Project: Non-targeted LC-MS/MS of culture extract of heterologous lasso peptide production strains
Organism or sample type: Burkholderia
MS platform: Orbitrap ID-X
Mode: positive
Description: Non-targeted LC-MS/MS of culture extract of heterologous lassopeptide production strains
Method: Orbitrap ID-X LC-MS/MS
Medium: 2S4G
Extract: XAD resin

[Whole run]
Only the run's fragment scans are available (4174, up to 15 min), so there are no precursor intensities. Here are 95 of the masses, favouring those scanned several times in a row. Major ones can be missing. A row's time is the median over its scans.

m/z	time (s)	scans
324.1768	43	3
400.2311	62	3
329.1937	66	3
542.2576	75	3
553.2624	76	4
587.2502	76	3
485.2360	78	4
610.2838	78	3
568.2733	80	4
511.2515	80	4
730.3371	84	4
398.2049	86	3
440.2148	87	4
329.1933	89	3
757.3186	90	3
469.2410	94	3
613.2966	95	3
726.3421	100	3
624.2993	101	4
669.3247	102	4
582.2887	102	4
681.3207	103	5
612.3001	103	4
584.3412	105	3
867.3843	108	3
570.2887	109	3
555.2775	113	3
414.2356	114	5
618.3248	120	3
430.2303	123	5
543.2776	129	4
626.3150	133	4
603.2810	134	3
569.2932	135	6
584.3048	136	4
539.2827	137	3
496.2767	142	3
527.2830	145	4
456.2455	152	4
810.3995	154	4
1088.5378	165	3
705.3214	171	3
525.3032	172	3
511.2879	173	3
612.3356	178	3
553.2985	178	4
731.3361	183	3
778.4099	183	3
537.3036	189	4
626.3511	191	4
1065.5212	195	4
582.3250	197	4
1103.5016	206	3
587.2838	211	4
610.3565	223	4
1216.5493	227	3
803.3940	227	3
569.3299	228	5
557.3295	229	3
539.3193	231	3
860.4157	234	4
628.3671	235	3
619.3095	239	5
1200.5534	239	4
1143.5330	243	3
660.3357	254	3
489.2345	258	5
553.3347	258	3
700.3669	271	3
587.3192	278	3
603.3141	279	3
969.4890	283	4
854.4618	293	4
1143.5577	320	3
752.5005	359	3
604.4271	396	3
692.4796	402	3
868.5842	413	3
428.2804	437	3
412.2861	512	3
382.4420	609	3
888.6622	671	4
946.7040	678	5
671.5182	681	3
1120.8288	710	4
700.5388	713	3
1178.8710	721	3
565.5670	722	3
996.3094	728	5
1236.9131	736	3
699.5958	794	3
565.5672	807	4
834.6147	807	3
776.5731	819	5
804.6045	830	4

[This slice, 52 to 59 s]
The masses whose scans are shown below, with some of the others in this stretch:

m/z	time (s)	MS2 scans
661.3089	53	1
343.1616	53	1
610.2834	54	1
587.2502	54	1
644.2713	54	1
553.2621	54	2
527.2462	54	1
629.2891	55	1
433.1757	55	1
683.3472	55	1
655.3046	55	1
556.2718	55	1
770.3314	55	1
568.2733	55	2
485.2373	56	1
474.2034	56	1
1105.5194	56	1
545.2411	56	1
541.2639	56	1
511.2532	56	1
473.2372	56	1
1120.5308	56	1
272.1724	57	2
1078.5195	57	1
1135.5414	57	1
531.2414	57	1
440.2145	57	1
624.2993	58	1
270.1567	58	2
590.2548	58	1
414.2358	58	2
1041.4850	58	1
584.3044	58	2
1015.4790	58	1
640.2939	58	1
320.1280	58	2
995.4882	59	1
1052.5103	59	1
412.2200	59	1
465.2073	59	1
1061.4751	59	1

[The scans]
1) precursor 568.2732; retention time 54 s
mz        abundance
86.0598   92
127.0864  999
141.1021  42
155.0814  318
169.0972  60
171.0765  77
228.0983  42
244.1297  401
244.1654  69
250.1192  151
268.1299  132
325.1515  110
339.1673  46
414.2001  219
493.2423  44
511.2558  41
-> C24H38N7O9+; most likely C24H37N7O9 as [M+H]+. No structure assigned. Class: Polypeptides.
Peaks:
  86.0598: C4H8NO+
  141.1021: C7H13N2O+
  169.0972: C8H13N2O2+
  171.0765: C7H11N2O3+
  228.0983: C9H14N3O4+
  244.1654: C11H22N3O3+
  250.1192: C12H16N3O3+
  325.1515: C14H21N4O5+
  339.1673: C15H23N4O5+

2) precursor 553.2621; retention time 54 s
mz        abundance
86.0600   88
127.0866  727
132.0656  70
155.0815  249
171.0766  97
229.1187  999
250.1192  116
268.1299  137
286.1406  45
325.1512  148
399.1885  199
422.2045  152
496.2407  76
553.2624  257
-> [M+H]+ of C24H36N6O9; a weak lead is NCC(=O)N1CCCC1C(=O)N1CC(O)CC1C(=O)NCC(=O)N1CCCC1C(=O)N1CC(O)CC1C(=O)O or something close to it.
Peaks:
  86.0600: C4H8NO+
  132.0656: C5H10NO3+
  171.0766: C7H11N2O3+
  229.1187: C10H17N2O4+
  250.1192: C12H16N3O3+
  268.1299: C12H18N3O4+
  286.1406: C12H20N3O5+
  325.1512: C14H21N4O5+
  399.1885: C17H27N4O7+
  422.2045: C19H28N5O6+
  496.2407: C22H34N5O8+ loss of C2H3NO
  553.2624: C24H37N6O9+ precursor

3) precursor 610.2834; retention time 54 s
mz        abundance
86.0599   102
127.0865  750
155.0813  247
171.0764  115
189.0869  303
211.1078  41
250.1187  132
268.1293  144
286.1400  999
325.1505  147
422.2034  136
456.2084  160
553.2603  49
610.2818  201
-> [M+H]+ of C26H39N7O10; a weak lead is NCC(=O)N1CCCC1C(=O)N1CC(O)CC1C(=O)NCC(=O)N1CCCC1C(=O)N1CC(O)CC1C(=O)NCC(=O)O or something close to it.
Peaks:
  86.0599: C4H8NO+
  171.0764: C7H11N2O3+
  189.0869: C7H13N2O4+
  211.1078: C10H15N2O3+
  250.1187: C12H16N3O3+
  268.1293: C12H18N3O4+
  456.2084: C19H30N5O8+
  553.2603: C24H37N6O9+ loss of C2H3NO
  610.2818: C26H40N7O10+ precursor

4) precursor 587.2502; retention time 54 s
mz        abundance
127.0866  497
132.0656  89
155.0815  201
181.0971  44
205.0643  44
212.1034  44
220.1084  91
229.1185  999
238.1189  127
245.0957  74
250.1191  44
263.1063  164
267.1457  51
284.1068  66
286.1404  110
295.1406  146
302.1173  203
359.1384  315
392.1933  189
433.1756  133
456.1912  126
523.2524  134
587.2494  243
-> Low-mass fragments fit 132.0656 C5H10NO3+.

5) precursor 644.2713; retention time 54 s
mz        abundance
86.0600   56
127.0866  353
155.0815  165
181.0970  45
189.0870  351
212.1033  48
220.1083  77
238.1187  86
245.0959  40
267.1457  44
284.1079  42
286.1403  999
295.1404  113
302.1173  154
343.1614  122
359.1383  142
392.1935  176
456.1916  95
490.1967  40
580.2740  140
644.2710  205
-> Low-mass fragments fit 86.0600 C4H8NO+.

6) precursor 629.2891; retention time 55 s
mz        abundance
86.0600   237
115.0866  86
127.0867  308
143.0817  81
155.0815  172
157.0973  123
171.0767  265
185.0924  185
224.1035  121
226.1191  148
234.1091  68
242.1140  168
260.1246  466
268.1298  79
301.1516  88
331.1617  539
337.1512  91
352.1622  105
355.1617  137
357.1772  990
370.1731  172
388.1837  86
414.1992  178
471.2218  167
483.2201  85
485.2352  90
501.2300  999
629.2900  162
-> Low-mass fragments fit 171.0767 C7H11N2O3+, 157.0973 C7H13N2O2+, 143.0817 C6H11N2O2+, 115.0866 C5H11N2O+, 86.0600 C4H8NO+. Candidate ion formulas, none certain: C24H45N4O15+, score 0.28.

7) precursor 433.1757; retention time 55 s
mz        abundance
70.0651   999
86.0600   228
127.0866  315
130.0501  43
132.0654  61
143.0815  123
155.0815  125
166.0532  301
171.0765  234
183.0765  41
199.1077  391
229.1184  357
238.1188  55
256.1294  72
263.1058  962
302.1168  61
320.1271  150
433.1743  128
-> C17H29N4O7S+; most likely C17H28N4O7S as [M+H]+. No structure assigned.
Peaks:
  70.0651: C4H8N+
  86.0600: C4H8NO+
  130.0501: C5H8NO3+
  132.0654: C5H10NO3+
  143.0815: C6H11N2O2+
  166.0532: C5H12NO3S+
  171.0765: C7H11N2O3+
  183.0765: C8H11N2O3+
  199.1077: C9H15N2O3+
  229.1184: C10H17N2O4+
  238.1188: C11H16N3O3+
  256.1294: C11H18N3O4+
  263.1058: C10H19N2O4S+
  302.1168: C12H20N3O4S+
  320.1271: C12H22N3O5S+
  433.1743: C17H29N4O7S+ precursor

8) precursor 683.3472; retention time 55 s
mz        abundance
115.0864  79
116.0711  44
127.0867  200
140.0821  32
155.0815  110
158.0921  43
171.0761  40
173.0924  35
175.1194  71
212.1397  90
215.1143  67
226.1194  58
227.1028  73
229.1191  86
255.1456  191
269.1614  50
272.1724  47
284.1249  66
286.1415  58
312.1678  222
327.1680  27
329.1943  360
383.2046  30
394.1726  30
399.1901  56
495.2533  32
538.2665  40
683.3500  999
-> Low-mass fragments fit 173.0924 C7H13N2O3+, 171.0761 C7H11N2O3+, 158.0921 C6H12N3O2+, 140.0821 C6H10N3O+, 116.0711 C5H10NO2+, 115.0864 C5H11N2O+.

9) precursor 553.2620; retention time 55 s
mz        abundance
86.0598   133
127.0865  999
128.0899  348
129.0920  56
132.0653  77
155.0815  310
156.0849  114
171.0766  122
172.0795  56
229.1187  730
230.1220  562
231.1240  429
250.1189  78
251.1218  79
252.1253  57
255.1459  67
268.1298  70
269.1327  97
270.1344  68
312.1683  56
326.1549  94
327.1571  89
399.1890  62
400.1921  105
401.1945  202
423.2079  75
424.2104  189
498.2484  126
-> [M+H]+ of C24H36N6O9; a weak lead is NCC(=O)N1CCCC1C(=O)N1CC(O)CC1C(=O)NCC(=O)N1CCCC1C(=O)N1CC(O)CC1C(=O)O or something close to it.
Ranked candidates for C24H36N6O9 [M+H]+:
  NCC(=O)N1CCCC1C(=O)N1CC(O)CC1C(=O)NCC(=O)N1CCCC1C(=O)N1CC(O)CC1C(=O)O: 0.16
  other: 0.84
Peaks:
  86.0598: C4H8NO+
  132.0653: C5H10NO3+
  171.0766: C7H11N2O3+
  229.1187: C10H17N2O4+
  231.1240: C12H15N4O+
  250.1189: C12H16N3O3+
  252.1253: C14H14N5+
  255.1459: C11H19N4O3+
  268.1298: C12H18N3O4+
  327.1571: C16H19N6O2+
  423.2079: C16H31N4O9+

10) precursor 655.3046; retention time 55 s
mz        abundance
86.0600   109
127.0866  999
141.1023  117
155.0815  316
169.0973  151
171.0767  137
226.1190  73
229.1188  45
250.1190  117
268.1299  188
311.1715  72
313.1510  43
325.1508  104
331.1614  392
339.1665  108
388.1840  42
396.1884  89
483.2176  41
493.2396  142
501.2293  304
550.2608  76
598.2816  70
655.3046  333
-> Low-mass fragments fit 171.0767 C7H11N2O3+, 169.0973 C8H13N2O2+, 141.1023 C7H13N2O+, 86.0600 C4H8NO+. Candidate ion formulas, none certain: C26H47N4O15+, score 0.28.

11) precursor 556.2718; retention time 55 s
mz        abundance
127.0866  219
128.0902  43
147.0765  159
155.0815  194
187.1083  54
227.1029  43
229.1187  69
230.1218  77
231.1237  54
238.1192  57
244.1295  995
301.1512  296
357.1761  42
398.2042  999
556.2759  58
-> Candidate ion formulas, none certain: C22H42N3O13+, score 0.75. The first would be C22H41N3O13 as [M+H]+. Assuming C22H42N3O13+: assigned ions: 357.1761 C14H29O10+, 244.1295 C10H18N3O4+, 238.1192 C11H16N3O3+, 231.1237 C11H19O5+, 229.1187 C10H17N2O4+, 227.1029 C10H15N2O4+, 187.1083 C8H15N2O3+, 147.0765 C5H11N2O3+.

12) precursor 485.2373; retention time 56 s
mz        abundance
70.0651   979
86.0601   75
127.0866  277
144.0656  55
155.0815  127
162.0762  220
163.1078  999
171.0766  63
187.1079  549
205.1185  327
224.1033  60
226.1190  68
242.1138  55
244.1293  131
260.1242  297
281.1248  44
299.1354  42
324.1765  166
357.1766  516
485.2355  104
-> C20H33N6O8+; most likely C20H32N6O8 as [M+H]+. No structure assigned. Class: Polypeptides.
Peaks:
  70.0651: C4H8N+
  86.0601: C4H8NO+
  144.0656: C6H10NO3+
  162.0762: C6H12NO4+
  163.1078: C6H15N2O3+
  171.0766: C7H11N2O3+
  187.1079: C8H15N2O3+
  205.1185: C8H17N2O4+
  224.1033: C10H14N3O3+
  226.1190: C10H16N3O3+
  242.1138: C10H16N3O4+
  244.1293: C10H18N3O4+
  260.1242: C10H18N3O5+
  281.1248: C12H17N4O4+
  299.1354: C12H19N4O5+
  324.1765: C12H26N3O7+
  357.1766: C15H25N4O6+
  485.2355: C20H33N6O8+ precursor

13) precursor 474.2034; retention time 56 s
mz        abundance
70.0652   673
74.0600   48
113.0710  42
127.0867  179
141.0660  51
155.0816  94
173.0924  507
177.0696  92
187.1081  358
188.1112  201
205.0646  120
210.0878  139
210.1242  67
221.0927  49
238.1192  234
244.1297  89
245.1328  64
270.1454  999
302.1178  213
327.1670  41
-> Low-mass fragments fit 173.0924 C7H13N2O3+, 141.0660 C6H9N2O2+, 70.0652 C4H8N+. Possible markers: 70.0652 (proline immonium). Candidate ion formulas, none certain: C27H28N3O5+, score 0.29.

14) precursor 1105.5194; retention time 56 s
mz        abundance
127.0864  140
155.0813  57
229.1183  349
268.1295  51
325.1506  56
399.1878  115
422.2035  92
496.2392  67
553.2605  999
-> Appears at about the same time as scan 2, and the two masses fit one molecule, C24H36N6O9, as [M+H]+ there and [2M+H]+ here. That would make the ion C48H73N12O18+.

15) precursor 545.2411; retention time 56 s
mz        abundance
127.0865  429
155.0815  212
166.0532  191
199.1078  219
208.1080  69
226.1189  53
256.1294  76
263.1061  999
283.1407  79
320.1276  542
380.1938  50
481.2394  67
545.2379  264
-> Candidate ion formulas, none certain: C30H33N4O6+, score 0.09.

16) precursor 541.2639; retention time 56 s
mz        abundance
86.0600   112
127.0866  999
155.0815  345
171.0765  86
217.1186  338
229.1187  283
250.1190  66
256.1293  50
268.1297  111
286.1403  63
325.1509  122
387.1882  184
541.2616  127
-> Low-mass fragments fit 171.0765 C7H11N2O3+, 86.0600 C4H8NO+. Candidate ion formulas, none certain: C26H38N4NaO7+, score 0.13.

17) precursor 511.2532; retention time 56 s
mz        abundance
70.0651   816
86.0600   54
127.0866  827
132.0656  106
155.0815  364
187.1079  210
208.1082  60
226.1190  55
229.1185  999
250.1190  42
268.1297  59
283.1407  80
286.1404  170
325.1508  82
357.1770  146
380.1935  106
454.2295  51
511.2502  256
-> C22H35N6O8+; most likely C22H34N6O8 as [M+H]+. No structure assigned. Class: Polypeptides.
Ranked candidates for C22H34N6O8 [M+H]+:
  CC(NC(=O)C1CCCN1C(=O)CN)C(=O)NCC(=O)N1CCCC1C(=O)N1CC(O)CC1C(=O)O (in silico): 0.11
  other: 0.89
Peaks:
  70.0651: C4H8N+
  86.0600: C4H8NO+
  132.0656: C5H10NO3+
  187.1079: C8H15N2O3+
  208.1082: C10H14N3O2+
  226.1190: C10H16N3O3+
  229.1185: C10H17N2O4+
  250.1190: C12H16N3O3+
  268.1297: C12H18N3O4+
  283.1407: C12H19N4O4+
  286.1404: C12H20N3O5+
  325.1508: C14H21N4O5+
  357.1770: C15H25N4O6+
  380.1935: C17H26N5O5+
  454.2295: C20H32N5O7+ loss of C2H3NO
  511.2502: C22H35N6O8+ precursor

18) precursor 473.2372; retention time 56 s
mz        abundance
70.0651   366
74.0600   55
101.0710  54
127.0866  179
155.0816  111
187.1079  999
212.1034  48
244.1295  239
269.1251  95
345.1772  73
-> C19H33N6O8+; most likely C19H32N6O8 as [M+H]+. No structure assigned.
Peaks:
  70.0651: C4H8N+
  74.0600: C3H8NO+
  101.0710: C4H9N2O+
  187.1079: C8H15N2O3+
  212.1034: C9H14N3O3+
  244.1295: C10H18N3O4+
  269.1251: C11H17N4O4+
  345.1772: C14H25N4O6+

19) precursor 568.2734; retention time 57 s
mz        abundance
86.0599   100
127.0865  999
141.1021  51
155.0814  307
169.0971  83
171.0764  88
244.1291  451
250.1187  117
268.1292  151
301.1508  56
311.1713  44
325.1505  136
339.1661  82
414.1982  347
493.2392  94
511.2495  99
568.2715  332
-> C24H38N7O9+; most likely C24H37N7O9 as [M+H]+. No structure assigned.
Peaks:
  86.0599: C4H8NO+
  141.1021: C7H13N2O+
  169.0971: C8H13N2O2+
  171.0764: C7H11N2O3+
  244.1291: C10H18N3O4+
  250.1187: C12H16N3O3+
  268.1292: C12H18N3O4+
  414.1982: C17H28N5O7+
  493.2392: C22H33N6O7+ loss of C2H5NO2
  511.2495: C22H35N6O8+ loss of C2H3NO
  568.2715: C24H38N7O9+ precursor

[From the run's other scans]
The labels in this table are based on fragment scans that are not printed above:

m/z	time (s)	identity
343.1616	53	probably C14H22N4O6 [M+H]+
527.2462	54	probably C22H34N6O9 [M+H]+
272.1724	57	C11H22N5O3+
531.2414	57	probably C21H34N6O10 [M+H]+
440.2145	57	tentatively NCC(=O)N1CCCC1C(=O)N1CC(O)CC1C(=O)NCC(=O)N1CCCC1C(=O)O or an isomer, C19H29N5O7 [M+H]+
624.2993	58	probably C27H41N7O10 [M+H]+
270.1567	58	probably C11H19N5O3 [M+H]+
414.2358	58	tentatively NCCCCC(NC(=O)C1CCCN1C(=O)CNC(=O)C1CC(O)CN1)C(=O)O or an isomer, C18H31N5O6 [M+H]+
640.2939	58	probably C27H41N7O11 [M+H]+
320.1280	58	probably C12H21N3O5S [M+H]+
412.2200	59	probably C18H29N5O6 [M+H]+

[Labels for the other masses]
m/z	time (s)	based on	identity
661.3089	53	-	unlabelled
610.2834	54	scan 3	tentatively NCC(=O)N1CCCC1C(=O)N1CC(O)CC1C(=O)NCC(=O)N1CCCC1C(=O)N1CC(O)CC1C(=O)NCC(=O)O or an isomer, C26H39N7O10 [M+H]+
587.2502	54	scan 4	unlabelled
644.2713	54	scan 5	unlabelled
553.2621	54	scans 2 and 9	tentatively NCC(=O)N1CCCC1C(=O)N1CC(O)CC1C(=O)NCC(=O)N1CCCC1C(=O)N1CC(O)CC1C(=O)O or an isomer, C24H36N6O9 [M+H]+
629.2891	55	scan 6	unlabelled
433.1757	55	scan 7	probably C17H28N4O7S [M+H]+
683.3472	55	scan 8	unlabelled
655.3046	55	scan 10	unlabelled
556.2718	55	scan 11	unlabelled
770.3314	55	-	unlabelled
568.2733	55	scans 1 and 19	probably C24H37N7O9 [M+H]+
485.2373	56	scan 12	probably C20H32N6O8 [M+H]+
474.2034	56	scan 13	unlabelled
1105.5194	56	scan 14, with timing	probably [2M+H]+ of the molecule that gives 553.2621 (C24H36N6O9)
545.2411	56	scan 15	unlabelled
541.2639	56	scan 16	unlabelled
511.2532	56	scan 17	probably C22H34N6O8 [M+H]+
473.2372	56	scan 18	probably C19H32N6O8 [M+H]+
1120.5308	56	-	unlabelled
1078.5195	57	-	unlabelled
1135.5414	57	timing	probably [2M+H]+ of the molecule that gives 568.2733 (C24H37N7O9)
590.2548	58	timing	probably [M+Na]+ of the molecule that gives 568.2733 (C24H37N7O9)
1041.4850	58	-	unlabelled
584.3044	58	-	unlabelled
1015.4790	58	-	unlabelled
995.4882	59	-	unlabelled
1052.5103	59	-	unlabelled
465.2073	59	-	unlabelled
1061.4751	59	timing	probably [2M+H]+ of the molecule that gives 531.2414 (C21H34N6O10)

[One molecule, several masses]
- At 54 s, 2 masses probably come from one molecule, tentatively NCC(=O)N1CCCC1C(=O)N1CC(O)CC1C(=O)NCC(=O)N1CCCC1C(=O)N1CC(O)CC1C(=O)O or an isomer (C24H36N6O9): 553.2621 [M+H]+ and 1105.5194 [2M+H]+.
- At 55 s, 3 masses probably come from one molecule, C24H37N7O9: 568.2733 [M+H]+, 590.2548 [M+Na]+ and 1135.5414 [2M+H]+.
- At 57 s, 2 masses probably come from one molecule, C21H34N6O10: 531.2414 [M+H]+ and 1061.4751 [2M+H]+.